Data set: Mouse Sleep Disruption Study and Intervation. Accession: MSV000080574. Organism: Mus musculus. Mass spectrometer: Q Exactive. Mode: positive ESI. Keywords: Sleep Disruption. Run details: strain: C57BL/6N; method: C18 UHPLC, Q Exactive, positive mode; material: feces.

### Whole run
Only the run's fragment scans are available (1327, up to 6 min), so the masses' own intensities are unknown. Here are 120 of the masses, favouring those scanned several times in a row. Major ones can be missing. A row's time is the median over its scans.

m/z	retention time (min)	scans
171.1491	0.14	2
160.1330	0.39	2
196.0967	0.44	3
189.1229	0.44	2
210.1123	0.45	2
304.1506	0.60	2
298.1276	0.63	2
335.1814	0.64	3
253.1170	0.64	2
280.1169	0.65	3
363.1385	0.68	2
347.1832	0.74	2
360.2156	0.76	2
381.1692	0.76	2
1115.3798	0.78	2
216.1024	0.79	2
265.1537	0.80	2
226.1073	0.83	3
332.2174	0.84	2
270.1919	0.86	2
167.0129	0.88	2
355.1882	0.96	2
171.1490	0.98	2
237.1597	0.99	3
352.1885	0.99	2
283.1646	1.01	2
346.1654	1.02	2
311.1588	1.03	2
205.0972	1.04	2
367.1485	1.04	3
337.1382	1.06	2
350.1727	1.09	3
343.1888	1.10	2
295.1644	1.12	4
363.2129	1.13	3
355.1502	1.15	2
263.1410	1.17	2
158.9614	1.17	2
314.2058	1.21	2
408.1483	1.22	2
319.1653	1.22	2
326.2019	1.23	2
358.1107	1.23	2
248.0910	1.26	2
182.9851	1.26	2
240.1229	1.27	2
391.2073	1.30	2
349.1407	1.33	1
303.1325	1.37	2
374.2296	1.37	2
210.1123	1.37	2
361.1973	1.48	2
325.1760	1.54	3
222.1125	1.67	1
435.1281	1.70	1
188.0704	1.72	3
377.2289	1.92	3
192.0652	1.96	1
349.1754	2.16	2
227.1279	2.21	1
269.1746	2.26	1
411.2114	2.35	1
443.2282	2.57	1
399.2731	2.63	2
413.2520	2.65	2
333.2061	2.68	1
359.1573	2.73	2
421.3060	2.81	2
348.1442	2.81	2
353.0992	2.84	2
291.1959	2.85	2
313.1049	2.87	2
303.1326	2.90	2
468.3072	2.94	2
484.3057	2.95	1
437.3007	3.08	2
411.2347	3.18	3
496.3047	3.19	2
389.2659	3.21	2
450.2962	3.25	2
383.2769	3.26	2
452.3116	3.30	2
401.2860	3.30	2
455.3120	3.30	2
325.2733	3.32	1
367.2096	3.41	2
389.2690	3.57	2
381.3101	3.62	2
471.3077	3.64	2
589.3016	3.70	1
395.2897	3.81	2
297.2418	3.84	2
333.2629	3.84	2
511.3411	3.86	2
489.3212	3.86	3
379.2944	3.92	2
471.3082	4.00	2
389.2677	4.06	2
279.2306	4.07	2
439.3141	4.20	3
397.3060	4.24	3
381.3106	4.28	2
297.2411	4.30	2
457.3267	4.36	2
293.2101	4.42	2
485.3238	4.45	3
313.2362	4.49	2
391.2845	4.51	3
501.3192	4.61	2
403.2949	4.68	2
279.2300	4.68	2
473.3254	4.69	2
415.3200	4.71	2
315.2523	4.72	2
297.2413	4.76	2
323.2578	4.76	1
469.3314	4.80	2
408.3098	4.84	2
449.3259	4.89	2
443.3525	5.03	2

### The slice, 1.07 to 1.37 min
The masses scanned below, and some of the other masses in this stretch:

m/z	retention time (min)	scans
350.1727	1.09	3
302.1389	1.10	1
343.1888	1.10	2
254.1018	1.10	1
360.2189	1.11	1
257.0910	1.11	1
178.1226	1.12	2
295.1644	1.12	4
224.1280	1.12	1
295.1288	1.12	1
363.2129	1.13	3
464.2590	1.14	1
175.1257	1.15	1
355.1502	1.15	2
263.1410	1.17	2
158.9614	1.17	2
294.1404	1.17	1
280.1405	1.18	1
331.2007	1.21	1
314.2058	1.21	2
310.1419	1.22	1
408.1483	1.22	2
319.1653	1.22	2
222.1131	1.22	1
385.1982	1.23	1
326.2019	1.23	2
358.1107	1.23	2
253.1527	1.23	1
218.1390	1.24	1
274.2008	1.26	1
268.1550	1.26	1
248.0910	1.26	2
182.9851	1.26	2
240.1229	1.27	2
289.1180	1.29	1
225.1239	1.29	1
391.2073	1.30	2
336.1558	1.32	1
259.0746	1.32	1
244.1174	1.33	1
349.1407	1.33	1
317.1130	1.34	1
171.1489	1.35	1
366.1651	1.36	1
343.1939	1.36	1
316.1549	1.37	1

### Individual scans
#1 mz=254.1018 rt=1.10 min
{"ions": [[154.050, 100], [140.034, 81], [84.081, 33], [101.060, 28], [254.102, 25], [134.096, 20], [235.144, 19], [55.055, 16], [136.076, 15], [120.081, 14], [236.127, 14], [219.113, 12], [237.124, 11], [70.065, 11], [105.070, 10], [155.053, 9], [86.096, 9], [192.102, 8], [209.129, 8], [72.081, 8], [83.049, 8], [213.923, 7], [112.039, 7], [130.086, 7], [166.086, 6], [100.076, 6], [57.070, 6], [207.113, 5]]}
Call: Likely formula C12H15NO5 ([M+H]+, ion C12H16NO5+). A better scan would help confirm this.
Peaks: 55.055 C4H7+ (loss of C8H9NO5); 57.070 C4H9+ (loss of C8H7NO5); 70.065 C4H8N+ (loss of C8H8O5); 72.081 C4H10N+ (loss of C8H6O5); 83.049 C5H7O+ (loss of C7H9NO4); 84.081 C5H10N+ (loss of C7H6O5); 86.096 C5H12N+ (loss of C7H4O5); 100.076 C5H10NO+ (loss of C7H6O4); 101.060 C5H9O2+ (loss of C7H7NO3); 105.070 C8H9+ (loss of C4H7NO5); 112.039 C5H6NO2+ (loss of C7H10O3); 120.081 C8H10N+ (loss of C4H6O5); 134.096 C9H12N+ (loss of C3H4O5); 136.076 C8H10NO+ (loss of C4H6O4); 140.034 C6H6NO3+ (loss of C6H10O2); 154.050 C7H8NO3+ (loss of C5H8O2); 166.086 C9H12NO2+ (loss of C3H4O3); 192.102 C11H14NO2+ (loss of CH2O3); 254.102 precursor

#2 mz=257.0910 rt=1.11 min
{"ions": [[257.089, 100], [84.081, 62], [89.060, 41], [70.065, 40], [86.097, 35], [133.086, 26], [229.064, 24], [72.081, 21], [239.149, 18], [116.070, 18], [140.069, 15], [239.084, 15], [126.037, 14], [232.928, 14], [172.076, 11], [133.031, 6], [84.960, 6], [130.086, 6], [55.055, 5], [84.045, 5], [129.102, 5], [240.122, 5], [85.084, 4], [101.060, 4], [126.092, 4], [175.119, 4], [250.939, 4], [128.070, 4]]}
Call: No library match. Formula candidates: C14H13N2O3+, score 0.85. Top candidate: [M+H]+ of C14H12N2O3. If C14H13N2O3+: assigned ions: 172.076 C11H10NO+, 84.045 C4H6NO+, 70.065 C4H8N+, 55.055 C4H7+.

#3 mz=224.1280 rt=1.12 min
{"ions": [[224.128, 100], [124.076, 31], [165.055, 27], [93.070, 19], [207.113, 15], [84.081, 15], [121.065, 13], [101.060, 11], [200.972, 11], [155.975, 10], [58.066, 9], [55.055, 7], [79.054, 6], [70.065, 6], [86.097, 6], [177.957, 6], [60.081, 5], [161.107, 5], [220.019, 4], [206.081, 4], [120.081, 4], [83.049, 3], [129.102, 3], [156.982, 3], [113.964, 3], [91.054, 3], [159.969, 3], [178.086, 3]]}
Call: Ion formula probably C12H18NO3+.
Peaks: 55.055 C4H7+ (loss of C8H11NO3); 58.066 C3H8N+ (loss of C9H10O3); 60.081 C3H10N+ (loss of C9H8O3); 70.065 C4H8N+ (loss of C8H10O3); 79.054 C6H7+ (loss of C6H11NO3); 83.049 C5H7O+ (loss of C7H11NO2); 84.081 C5H10N+ (loss of C7H8O3); 86.097 C5H12N+ (loss of C7H6O3); 91.054 C7H7+ (loss of C5H11NO3); 93.070 C7H9+ (loss of C5H9NO3); 101.060 C5H9O2+ (loss of C7H9NO); 120.081 C8H10N+ (loss of C4H8O3); 121.065 C8H9O+ (loss of C4H9NO2); 124.076 C7H10NO+ (loss of C5H8O2); 165.055 C9H9O3+ (loss of C3H9N); 178.086 C10H12NO2+ (loss of C2H6O); 224.128 precursor

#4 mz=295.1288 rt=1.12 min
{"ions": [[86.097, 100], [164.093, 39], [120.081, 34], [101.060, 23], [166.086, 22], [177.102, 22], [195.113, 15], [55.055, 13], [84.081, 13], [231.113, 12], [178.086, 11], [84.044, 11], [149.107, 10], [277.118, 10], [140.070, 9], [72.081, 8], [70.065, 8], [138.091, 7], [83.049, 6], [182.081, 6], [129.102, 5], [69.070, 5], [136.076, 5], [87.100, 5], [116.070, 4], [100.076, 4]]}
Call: Likely formula C14H18N2O5 ([M+H]+, ion C14H19N2O5+). Likely class: Carboxylic acids and derivatives.
Peaks: 55.055 C4H7+; 69.070 C5H9+; 70.065 C4H8N+; 72.081 C4H10N+; 83.049 C5H7O+; 84.044 C4H6NO+; 84.081 C5H10N+; 86.097 C5H12N+; 100.076 C5H10NO+ (loss of C9H9NO4); 101.060 C5H9O2+ (loss of C9H10N2O3); 116.070 C5H10NO2+ (loss of C9H9NO3); 120.081 C8H10N+ (loss of C6H9NO5); 129.102 C6H13N2O+ (loss of C8H6O4); 136.076 C8H10NO+ (loss of C6H9NO4); 138.091 C8H12NO+ (loss of C6H7NO4); 140.070 C7H10NO2+ (loss of C7H9NO3); 149.107 C9H13N2+ (loss of C5H6O5); 164.093 C9H12N2O+•; 166.086 C9H12NO2+ (loss of C5H7NO3); 177.102 C10H13N2O+ (loss of C4H6O4); 178.086 C10H12NO2+ (loss of C4H7NO3); 182.081 C9H12NO3+ (loss of C5H7NO2); 195.113 C10H15N2O2+ (loss of C4H4O3); 231.113 C13H15N2O2+ (loss of CH2O2 + H2O); 277.118 C14H17N2O4+ (loss of H2O)

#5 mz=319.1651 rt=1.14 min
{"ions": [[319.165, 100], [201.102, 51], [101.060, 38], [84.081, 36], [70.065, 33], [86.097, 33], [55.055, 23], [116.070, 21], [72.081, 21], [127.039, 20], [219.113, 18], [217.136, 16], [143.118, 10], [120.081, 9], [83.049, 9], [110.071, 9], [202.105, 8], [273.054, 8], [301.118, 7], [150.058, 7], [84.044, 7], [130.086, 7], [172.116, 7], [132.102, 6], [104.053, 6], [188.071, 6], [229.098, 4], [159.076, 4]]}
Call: Ion formula probably C17H23N2O4+.
Peaks: 55.055 C4H7+; 70.065 C4H8N+; 72.081 C4H10N+; 83.049 C5H7O+; 84.044 C4H6NO+; 84.081 C5H10N+; 86.097 C5H12N+; 101.060 C5H9O2+; 116.070 C5H10NO2+; 120.081 C8H10N+ (loss of C9H13NO4); 127.039 C6H7O3+ (loss of C11H16N2O); 132.102 C6H14NO2+ (loss of C11H9NO2); 143.118 C7H15N2O+ (loss of C10H8O3); 159.076 C6H11N2O3+ (loss of C11H12O); 188.071 C11H10NO2+ (loss of C6H13NO2); 201.102 C12H13N2O+ (loss of C5H10O3); 219.113 C12H15N2O2+ (loss of C5H8O2); 229.098 C13H13N2O2+ (loss of C4H10O2); 319.165 precursor

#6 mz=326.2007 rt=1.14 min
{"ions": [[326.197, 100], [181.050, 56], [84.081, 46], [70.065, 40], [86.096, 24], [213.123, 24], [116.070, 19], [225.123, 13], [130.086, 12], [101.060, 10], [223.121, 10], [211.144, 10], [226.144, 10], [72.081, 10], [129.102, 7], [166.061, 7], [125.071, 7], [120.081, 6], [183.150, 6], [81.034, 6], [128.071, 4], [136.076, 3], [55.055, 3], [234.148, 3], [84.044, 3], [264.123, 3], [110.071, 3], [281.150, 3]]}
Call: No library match. No confident formula. By mass alone: 120.081 C8H10N+, 116.070 C5H10NO2+, 86.096 C5H12N+, 84.081 C5H10N+, 84.044 C4H6NO+, 72.081 C4H10N+, 70.065 C4H8N+, 55.055 C4H7+. Possible markers: 86.096 (leucine or isoleucine immonium), 84.081 (lysine or pipecolate immonium), 70.065 (proline immonium).

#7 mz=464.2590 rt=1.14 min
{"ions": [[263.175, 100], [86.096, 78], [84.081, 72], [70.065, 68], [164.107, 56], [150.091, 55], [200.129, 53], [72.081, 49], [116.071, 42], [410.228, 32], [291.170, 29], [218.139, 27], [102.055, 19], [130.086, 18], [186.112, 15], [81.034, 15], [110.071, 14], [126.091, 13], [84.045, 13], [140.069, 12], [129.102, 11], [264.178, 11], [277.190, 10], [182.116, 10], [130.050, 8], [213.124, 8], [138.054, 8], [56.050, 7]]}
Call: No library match. No confident formula. Precursor loses 3 H2O to 410.228. By mass alone: 130.050 C5H8NO3+, 116.071 C5H10NO2+, 102.055 C4H8NO2+, 86.096 C5H12N+, 84.081 C5H10N+, 84.045 C4H6NO+, 72.081 C4H10N+, 70.065 C4H8N+, 56.050 C3H6N+. Possible markers: 86.096 (leucine or isoleucine immonium), 84.081 (lysine or pipecolate immonium), 70.065 (proline immonium).

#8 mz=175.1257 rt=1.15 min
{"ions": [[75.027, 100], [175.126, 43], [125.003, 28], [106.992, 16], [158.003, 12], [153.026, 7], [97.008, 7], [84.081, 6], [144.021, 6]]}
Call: Likely formula C8H18N2S ([M+H]+, ion C8H19N2S+).
Chance of each structure for C8H18N2S [M+H]+: 39% N-(2-methylsulfanylethyl)piperidin-4-amine, CSCCNC1CCNCC1; 61% not listed
Peaks: 75.027 C3H7S+ (loss of C5H12N2); 84.081 C5H10N+ (loss of C3H9NS); 175.126 precursor

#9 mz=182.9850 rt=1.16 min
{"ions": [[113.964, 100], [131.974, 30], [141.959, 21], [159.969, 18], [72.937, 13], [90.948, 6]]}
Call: Likely inorganic or metal-containing ion.

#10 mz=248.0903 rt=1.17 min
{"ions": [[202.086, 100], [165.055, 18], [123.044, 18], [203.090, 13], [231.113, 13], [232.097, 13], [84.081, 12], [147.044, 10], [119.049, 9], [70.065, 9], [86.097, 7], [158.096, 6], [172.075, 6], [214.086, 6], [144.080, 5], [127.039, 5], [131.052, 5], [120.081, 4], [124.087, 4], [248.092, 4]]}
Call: Likely formula C13H13NO4 ([M+H]+, ion C13H14NO4+).
Chance of each structure for C13H13NO4 [M+H]+: 40% 2-(but-2-ynoylamino)-3-(4-hydroxyphenyl)propanoic acid, CC#CC(=O)NC(Cc1ccc(O)cc1)C(=O)O; 60% not listed
Peaks: 70.065 C4H8N+ (loss of C9H6O4); 84.081 C5H10N+ (loss of C8H4O4); 119.049 C8H7O+ (loss of C5H7NO3); 120.081 C8H10N+ (loss of C5H4O4); 123.044 C7H7O2+ (loss of C6H7NO2); 127.039 C6H7O3+ (loss of C7H7NO); 144.080 C10H10N+ (loss of C3H4O4); 147.044 C9H7O2+ (loss of C4H7NO2); 158.096 C11H12N+ (loss of C2H2O4); 165.055 C9H9O3+ (loss of C4H5NO); 172.075 C11H10NO+ (loss of C2H4O3); 202.086 C12H12NO2+ (loss of CH2O2); 248.092 precursor

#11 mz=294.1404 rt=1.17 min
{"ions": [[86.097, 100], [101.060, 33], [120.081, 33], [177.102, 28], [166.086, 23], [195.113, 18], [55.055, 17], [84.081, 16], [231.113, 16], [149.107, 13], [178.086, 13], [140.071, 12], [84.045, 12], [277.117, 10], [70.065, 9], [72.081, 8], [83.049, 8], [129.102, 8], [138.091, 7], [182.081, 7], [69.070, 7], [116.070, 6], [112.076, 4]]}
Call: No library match. No confident formula. By mass alone: 120.081 C8H10N+, 116.070 C5H10NO2+, 86.097 C5H12N+, 84.081 C5H10N+, 84.045 C4H6NO+, 72.081 C4H10N+, 70.065 C4H8N+, 69.070 C5H9+, 55.055 C4H7+. Possible markers: 120.081 (phenylalanine immonium), 86.097 (leucine or isoleucine immonium), 84.081 (lysine or pipecolate immonium).

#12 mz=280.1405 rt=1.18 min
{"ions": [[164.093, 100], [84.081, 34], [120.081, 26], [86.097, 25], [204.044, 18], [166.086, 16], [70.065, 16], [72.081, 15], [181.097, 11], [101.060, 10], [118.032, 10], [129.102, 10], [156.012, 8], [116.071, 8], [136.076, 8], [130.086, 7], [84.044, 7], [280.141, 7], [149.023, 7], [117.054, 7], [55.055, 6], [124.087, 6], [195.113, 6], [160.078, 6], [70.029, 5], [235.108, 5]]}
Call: [M+H]+ of C12H17N5O3; best candidate, uncertain: N6-Ethyl-deoxyadenosine, CCNc1ncnc2c1ncn2C1CC(O)C(CO)O1. Likely class: Purine nucleosides.
Chance of each structure for C12H17N5O3 [M+H]+: 64% N6-Ethyl-deoxyadenosine, CCNc1ncnc2c1ncn2C1CC(O)C(CO)O1; 8% CN(C)c1ncnc2c1ncn2C1CC(O)C(CO)O1; 28% not listed
Peaks: 55.055 C4H7+; 70.029 C3H4NO+; 70.065 C4H8N+; 72.081 C4H10N+; 84.044 C4H6NO+ (loss of C8H12N4O2); 84.081 C5H10N+ (loss of C7H8N4O3); 86.097 C5H12N+ (loss of C7H6N4O3); 101.060 C5H9O2+ (loss of C7H9N5O); 116.071 C5H10NO2+ (loss of C7H8N4O); 117.054 C5H9O3+ (loss of C7H9N5); 120.081 C8H10N+ (loss of C4H8N4O3); 124.087 C6H10N3+ (loss of C6H8N2O3); 129.102 C6H13N2O+ (loss of C6H5N3O2); 136.076 C8H10NO+ (loss of C4H8N4O2); 149.023 C8H5O3+ (loss of C4H13N5); 164.093 C7H10N5+ (loss of C5H8O3); 166.086 C9H12NO2+ (loss of C3H6N4O); 181.097 C9H13N2O2+ (loss of C3H5N3O); 195.113 C10H15N2O2+ (loss of C2H3N3O); 280.141 precursor

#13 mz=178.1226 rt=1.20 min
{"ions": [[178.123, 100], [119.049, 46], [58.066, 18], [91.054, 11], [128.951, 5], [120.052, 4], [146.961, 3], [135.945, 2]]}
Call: [M]+ of C11H16NO; a weak lead is trimethyl(phenacyl)azanium, C[N+](C)(C)CC(=O)c1ccccc1 or something close to it.
Chance of each structure for C11H16NO [M]+: 44% trimethyl(phenacyl)azanium, C[N+](C)(C)CC(=O)c1ccccc1; 56% not listed
Peaks: 58.066 C3H8N+ (loss of C8H8O); 91.054 C7H7+ (loss of C4H9NO); 119.049 C8H7O+ (loss of C3H9N); 178.123 precursor

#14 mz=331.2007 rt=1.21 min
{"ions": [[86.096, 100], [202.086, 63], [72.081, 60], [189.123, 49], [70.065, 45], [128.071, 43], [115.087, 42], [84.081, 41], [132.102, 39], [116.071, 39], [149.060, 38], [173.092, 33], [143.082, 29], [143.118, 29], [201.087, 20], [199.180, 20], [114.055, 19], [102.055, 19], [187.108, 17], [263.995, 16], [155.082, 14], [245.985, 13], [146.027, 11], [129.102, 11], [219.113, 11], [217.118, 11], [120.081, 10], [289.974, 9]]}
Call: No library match. Formula candidates: C19H27N2O3+, score 0.55. Top candidate: [M+H]+ of C19H26N2O3. If C19H27N2O3+: fragment formulas: 219.113 C12H15N2O2+, 202.086 C12H12NO2+, 199.180 C11H23N2O+, 189.123 C8H17N2O3+, 187.108 C8H15N2O3+, 173.092 C7H13N2O3+, 155.082 C7H11N2O2+, 149.060 C9H9O2+, 143.118 C7H15N2O+, 143.082 C6H11N2O2+, 132.102 C6H14NO2+, 129.102 C6H13N2O+, 128.071 C6H10NO2+, 120.081 C8H10N+, 116.071 C5H10NO2+, 115.087 C5H11N2O+, 114.055 C5H8NO2+, 102.055 C4H8NO2+, 86.096 C5H12N+, 84.081 C5H10N+, 72.081 C4H10N+, 70.065 C4H8N+.

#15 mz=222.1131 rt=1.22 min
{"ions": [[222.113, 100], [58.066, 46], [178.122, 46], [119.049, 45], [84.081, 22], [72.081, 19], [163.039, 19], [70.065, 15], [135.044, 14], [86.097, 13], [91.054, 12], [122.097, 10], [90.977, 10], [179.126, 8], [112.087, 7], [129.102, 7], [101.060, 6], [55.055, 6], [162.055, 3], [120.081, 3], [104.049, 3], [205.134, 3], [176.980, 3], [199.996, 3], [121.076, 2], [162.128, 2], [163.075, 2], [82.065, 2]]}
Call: Ion formula probably C12H16NO3+.
Peaks: 55.055 C4H7+ (loss of C8H9NO3); 58.066 C3H8N+ (loss of C9H8O3); 70.065 C4H8N+ (loss of C8H8O3); 72.081 C4H10N+ (loss of C8H6O3); 82.065 C5H8N+ (loss of C7H8O3); 84.081 C5H10N+ (loss of C7H6O3); 86.097 C5H12N+ (loss of C7H4O3); 91.054 C7H7+ (loss of C5H9NO3); 101.060 C5H9O2+ (loss of C7H7NO); 104.049 C7H6N+ (loss of C5H10O3); 119.049 C8H7O+ (loss of C4H9NO2); 120.081 C8H10N+ (loss of C4H6O3); 122.097 C8H12N+ (loss of C4H4O3); 135.044 C8H7O2+ (loss of C4H9NO); 162.055 C9H8NO2+ (loss of C3H8O); 163.039 C9H7O3+ (loss of C3H9N); 163.075 C10H11O2+ (loss of C2H5NO); 178.122 C11H16NO+ (loss of CO2); 222.113 precursor

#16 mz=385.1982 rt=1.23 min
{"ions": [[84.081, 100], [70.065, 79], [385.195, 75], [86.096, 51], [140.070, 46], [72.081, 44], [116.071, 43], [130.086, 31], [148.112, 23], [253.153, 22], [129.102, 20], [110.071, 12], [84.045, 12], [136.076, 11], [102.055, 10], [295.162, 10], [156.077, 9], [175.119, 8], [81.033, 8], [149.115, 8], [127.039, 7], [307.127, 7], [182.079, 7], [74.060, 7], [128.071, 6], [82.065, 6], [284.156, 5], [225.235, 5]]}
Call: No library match. No confident formula. By mass alone: 148.112 C10H14N+, 116.071 C5H10NO2+, 102.055 C4H8NO2+, 86.096 C5H12N+, 84.081 C5H10N+, 84.045 C4H6NO+, 82.065 C5H8N+, 74.060 C3H8NO+, 72.081 C4H10N+, 70.065 C4H8N+. Possible markers: 86.096 (leucine or isoleucine immonium), 84.081 (lysine or pipecolate immonium), 70.065 (proline immonium).

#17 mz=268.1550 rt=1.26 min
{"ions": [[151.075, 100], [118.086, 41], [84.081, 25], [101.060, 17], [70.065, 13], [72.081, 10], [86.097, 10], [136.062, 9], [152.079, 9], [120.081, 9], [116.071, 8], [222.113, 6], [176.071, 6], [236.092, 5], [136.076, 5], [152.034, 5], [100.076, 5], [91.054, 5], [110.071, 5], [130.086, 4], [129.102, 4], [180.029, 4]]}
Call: Likely formula C14H21NO4 ([M+H]+, ion C14H22NO4+).
Peaks: 70.065 C4H8N+ (loss of C10H14O4); 72.081 C4H10N+ (loss of C10H12O4); 84.081 C5H10N+ (loss of C9H12O4); 86.097 C5H12N+ (loss of C9H10O4); 91.054 C7H7+ (loss of C7H15NO4); 100.076 C5H10NO+ (loss of C9H12O3); 101.060 C5H9O2+ (loss of C9H13NO2); 116.071 C5H10NO2+ (loss of C9H12O2); 118.086 C5H12NO2+ (loss of C9H10O2); 120.081 C8H10N+ (loss of C6H12O4); 136.062 C4H10NO4+ (loss of C10H12); 136.076 C8H10NO+ (loss of C6H12O3); 151.075 C9H11O2+ (loss of C5H11NO2); 152.034 C7H6NO3+ (loss of C7H16O); 222.113 C12H16NO3+ (loss of C2H6O)

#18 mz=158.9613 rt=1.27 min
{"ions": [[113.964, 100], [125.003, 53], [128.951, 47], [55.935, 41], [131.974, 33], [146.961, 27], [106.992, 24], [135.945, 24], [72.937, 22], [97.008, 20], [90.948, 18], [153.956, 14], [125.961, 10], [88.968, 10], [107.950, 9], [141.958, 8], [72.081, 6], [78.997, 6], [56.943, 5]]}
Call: Likely salt cluster ion.

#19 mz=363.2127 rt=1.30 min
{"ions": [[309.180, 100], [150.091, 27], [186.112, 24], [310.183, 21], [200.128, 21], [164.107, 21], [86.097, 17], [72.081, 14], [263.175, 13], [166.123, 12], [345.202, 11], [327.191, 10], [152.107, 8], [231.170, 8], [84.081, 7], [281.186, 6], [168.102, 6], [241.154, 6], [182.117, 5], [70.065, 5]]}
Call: Likely formula C16H30N2O7 ([M+H]+, ion C16H31N2O7+).
Peaks: 70.065 C4H8N+; 72.081 C4H10N+; 84.081 C5H10N+; 86.097 C5H12N+; 150.091 C9H12NO+; 152.107 C9H14NO+; 164.107 C10H14NO+; 166.123 C10H16NO+ (loss of C6H15NO6); 168.102 C9H14NO2+ (loss of C7H17NO5); 182.117 C10H16NO2+ (loss of C6H15NO5); 186.112 C9H16NO3+ (loss of C7H15NO4); 200.128 C10H18NO3+ (loss of C6H13NO4); 231.170 C11H23N2O3+ (loss of C5H8O4); 241.154 C12H21N2O3+ (loss of C4H10O4); 263.175 C15H23N2O2+; 281.186 C15H25N2O3+; 309.180 C16H25N2O4+ (loss of 3 H2O); 327.191 C16H27N2O5+ (loss of 2 H2O); 345.202 C16H29N2O6+ (loss of H2O)

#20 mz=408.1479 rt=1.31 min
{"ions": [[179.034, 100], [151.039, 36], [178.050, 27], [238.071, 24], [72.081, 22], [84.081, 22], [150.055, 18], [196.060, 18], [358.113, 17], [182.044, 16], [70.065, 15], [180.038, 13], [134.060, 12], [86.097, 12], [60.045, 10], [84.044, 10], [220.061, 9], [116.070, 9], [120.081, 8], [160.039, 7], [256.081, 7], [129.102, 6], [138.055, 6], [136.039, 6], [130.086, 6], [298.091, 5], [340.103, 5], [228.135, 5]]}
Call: Likely formula C16H25NO11 ([M+H]+, ion C16H26NO11+). Likely class: Organooxygen compounds.
Chance of each structure for C16H25NO11 [M+H]+: 8% COC1(C(=O)O)CC(O)C(NC(C)=O)C(C(OC(C)=O)C(O)COC(C)=O)O1 (in silico); 4% COC1(C(=O)O)CC(OC(C)=O)C(NC(C)=O)C(C(O)C(O)COC(C)=O)O1; 88% not listed
Peaks: 60.045 C2H6NO+; 70.065 C4H8N+; 72.081 C4H10N+; 84.044 C4H6NO+; 84.081 C5H10N+; 86.097 C5H12N+; 116.070 C5H10NO2+; 120.081 C8H10N+; 134.060 C8H8NO+; 136.039 C7H6NO2+; 138.055 C7H8NO2+; 150.055 C8H8NO2+; 151.039 C8H7O3+; 160.039 C9H6NO2+; 178.050 C9H8NO3+; 179.034 C9H7O4+; 182.044 C8H8NO4+; 196.060 C9H10NO4+; 220.061 C11H10NO4+; 256.081 C11H14NO6+ (loss of C5H12O5); 298.091 C13H16NO7+; 340.103 C15H18NO8+; 358.113 C15H20NO9+

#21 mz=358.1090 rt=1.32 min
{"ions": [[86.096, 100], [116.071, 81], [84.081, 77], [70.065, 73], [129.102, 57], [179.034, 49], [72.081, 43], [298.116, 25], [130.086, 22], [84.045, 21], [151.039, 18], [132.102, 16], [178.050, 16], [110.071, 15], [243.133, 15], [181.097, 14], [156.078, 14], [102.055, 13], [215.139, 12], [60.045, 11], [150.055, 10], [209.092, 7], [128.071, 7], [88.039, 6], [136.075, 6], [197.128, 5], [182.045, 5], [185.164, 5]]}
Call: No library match. No confident formula. By mass alone: 116.071 C5H10NO2+, 102.055 C4H8NO2+, 88.039 C3H6NO2+, 86.096 C5H12N+, 84.081 C5H10N+, 84.045 C4H6NO+, 72.081 C4H10N+, 70.065 C4H8N+, 60.045 C2H6NO+. Possible markers: 86.096 (leucine or isoleucine immonium), 84.081 (lysine or pipecolate immonium), 84.045 (glutamate or glutamine fragment).

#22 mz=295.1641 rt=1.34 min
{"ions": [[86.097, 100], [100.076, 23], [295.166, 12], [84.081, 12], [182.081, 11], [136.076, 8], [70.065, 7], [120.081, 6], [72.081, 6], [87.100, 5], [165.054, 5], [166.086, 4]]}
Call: Likely H-Leu-Tyr-OH, CC(C)CC(N)C(=O)NC(Cc1ccc(O)cc1)C(=O)O or a close isomer (C15H22N2O4, [M+H]+). Likely class: Carboxylic acids and derivatives.
Chance of each structure for C15H22N2O4 [M+H]+: 32% H-Leu-Tyr-OH, CC(C)CC(N)C(=O)NC(Cc1ccc(O)cc1)C(=O)O; 9% Ile-Tyr, CCC(C)C(N)C(=O)NC(Cc1ccc(O)cc1)C(=O)O; 59% not listed
Peaks: 70.065 C4H8N+; 72.081 C4H10N+; 84.081 C5H10N+; 86.097 C5H12N+; 100.076 C5H10NO+ (loss of C10H13NO3); 120.081 C8H10N+ (loss of C7H13NO4); 136.076 C8H10NO+ (loss of C7H13NO3); 165.054 C9H9O3+ (loss of C6H14N2O); 166.086 C9H12NO2+ (loss of C6H11NO2); 182.081 C9H12NO3+ (loss of C6H11NO); 295.166 precursor

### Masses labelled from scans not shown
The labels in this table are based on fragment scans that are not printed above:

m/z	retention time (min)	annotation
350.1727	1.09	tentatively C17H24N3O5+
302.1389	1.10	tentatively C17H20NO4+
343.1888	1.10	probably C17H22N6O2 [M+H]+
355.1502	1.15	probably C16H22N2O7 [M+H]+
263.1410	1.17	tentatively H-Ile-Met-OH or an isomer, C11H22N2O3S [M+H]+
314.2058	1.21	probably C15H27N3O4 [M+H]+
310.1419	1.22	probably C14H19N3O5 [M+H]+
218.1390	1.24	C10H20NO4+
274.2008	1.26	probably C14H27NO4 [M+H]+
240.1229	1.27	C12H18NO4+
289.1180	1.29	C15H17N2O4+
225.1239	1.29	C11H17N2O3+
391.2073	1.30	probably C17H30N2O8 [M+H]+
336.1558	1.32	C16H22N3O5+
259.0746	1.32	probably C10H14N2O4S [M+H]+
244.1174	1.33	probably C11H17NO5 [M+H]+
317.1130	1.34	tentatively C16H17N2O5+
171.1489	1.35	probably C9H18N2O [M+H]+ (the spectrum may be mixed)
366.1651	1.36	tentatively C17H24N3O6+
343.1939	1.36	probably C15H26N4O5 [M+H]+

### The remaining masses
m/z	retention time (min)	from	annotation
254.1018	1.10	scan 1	probably C12H15NO5 [M+H]+
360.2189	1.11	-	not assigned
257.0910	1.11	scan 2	not assigned
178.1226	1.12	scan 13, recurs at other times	tentatively trimethyl(phenacyl)azanium or an isomer, C11H16NO [M]+ (perhaps background, or a peak's tail)
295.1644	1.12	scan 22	likely H-Leu-Tyr-OH or an isomer, C15H22N2O4 [M+H]+
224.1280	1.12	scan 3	tentatively C12H18NO3+
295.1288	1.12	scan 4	probably C14H18N2O5 [M+H]+
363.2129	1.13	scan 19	probably C16H30N2O7 [M+H]+
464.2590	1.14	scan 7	not assigned
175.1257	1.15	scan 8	probably C8H18N2S [M+H]+
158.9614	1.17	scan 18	probably a salt cluster ion
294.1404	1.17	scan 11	not assigned
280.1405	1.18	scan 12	tentatively N6-Ethyl-deoxyadenosine, C12H17N5O3 [M+H]+
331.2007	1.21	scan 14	not assigned
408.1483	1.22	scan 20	probably C16H25NO11 [M+H]+
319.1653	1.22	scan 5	tentatively C17H23N2O4+
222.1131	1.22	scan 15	tentatively C12H16NO3+
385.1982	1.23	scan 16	not assigned
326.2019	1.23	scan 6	not assigned
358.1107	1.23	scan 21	not assigned
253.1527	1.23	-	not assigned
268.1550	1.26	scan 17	probably C14H21NO4 [M+H]+
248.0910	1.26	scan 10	probably C13H13NO4 [M+H]+
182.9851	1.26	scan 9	probably an inorganic or metal-containing ion
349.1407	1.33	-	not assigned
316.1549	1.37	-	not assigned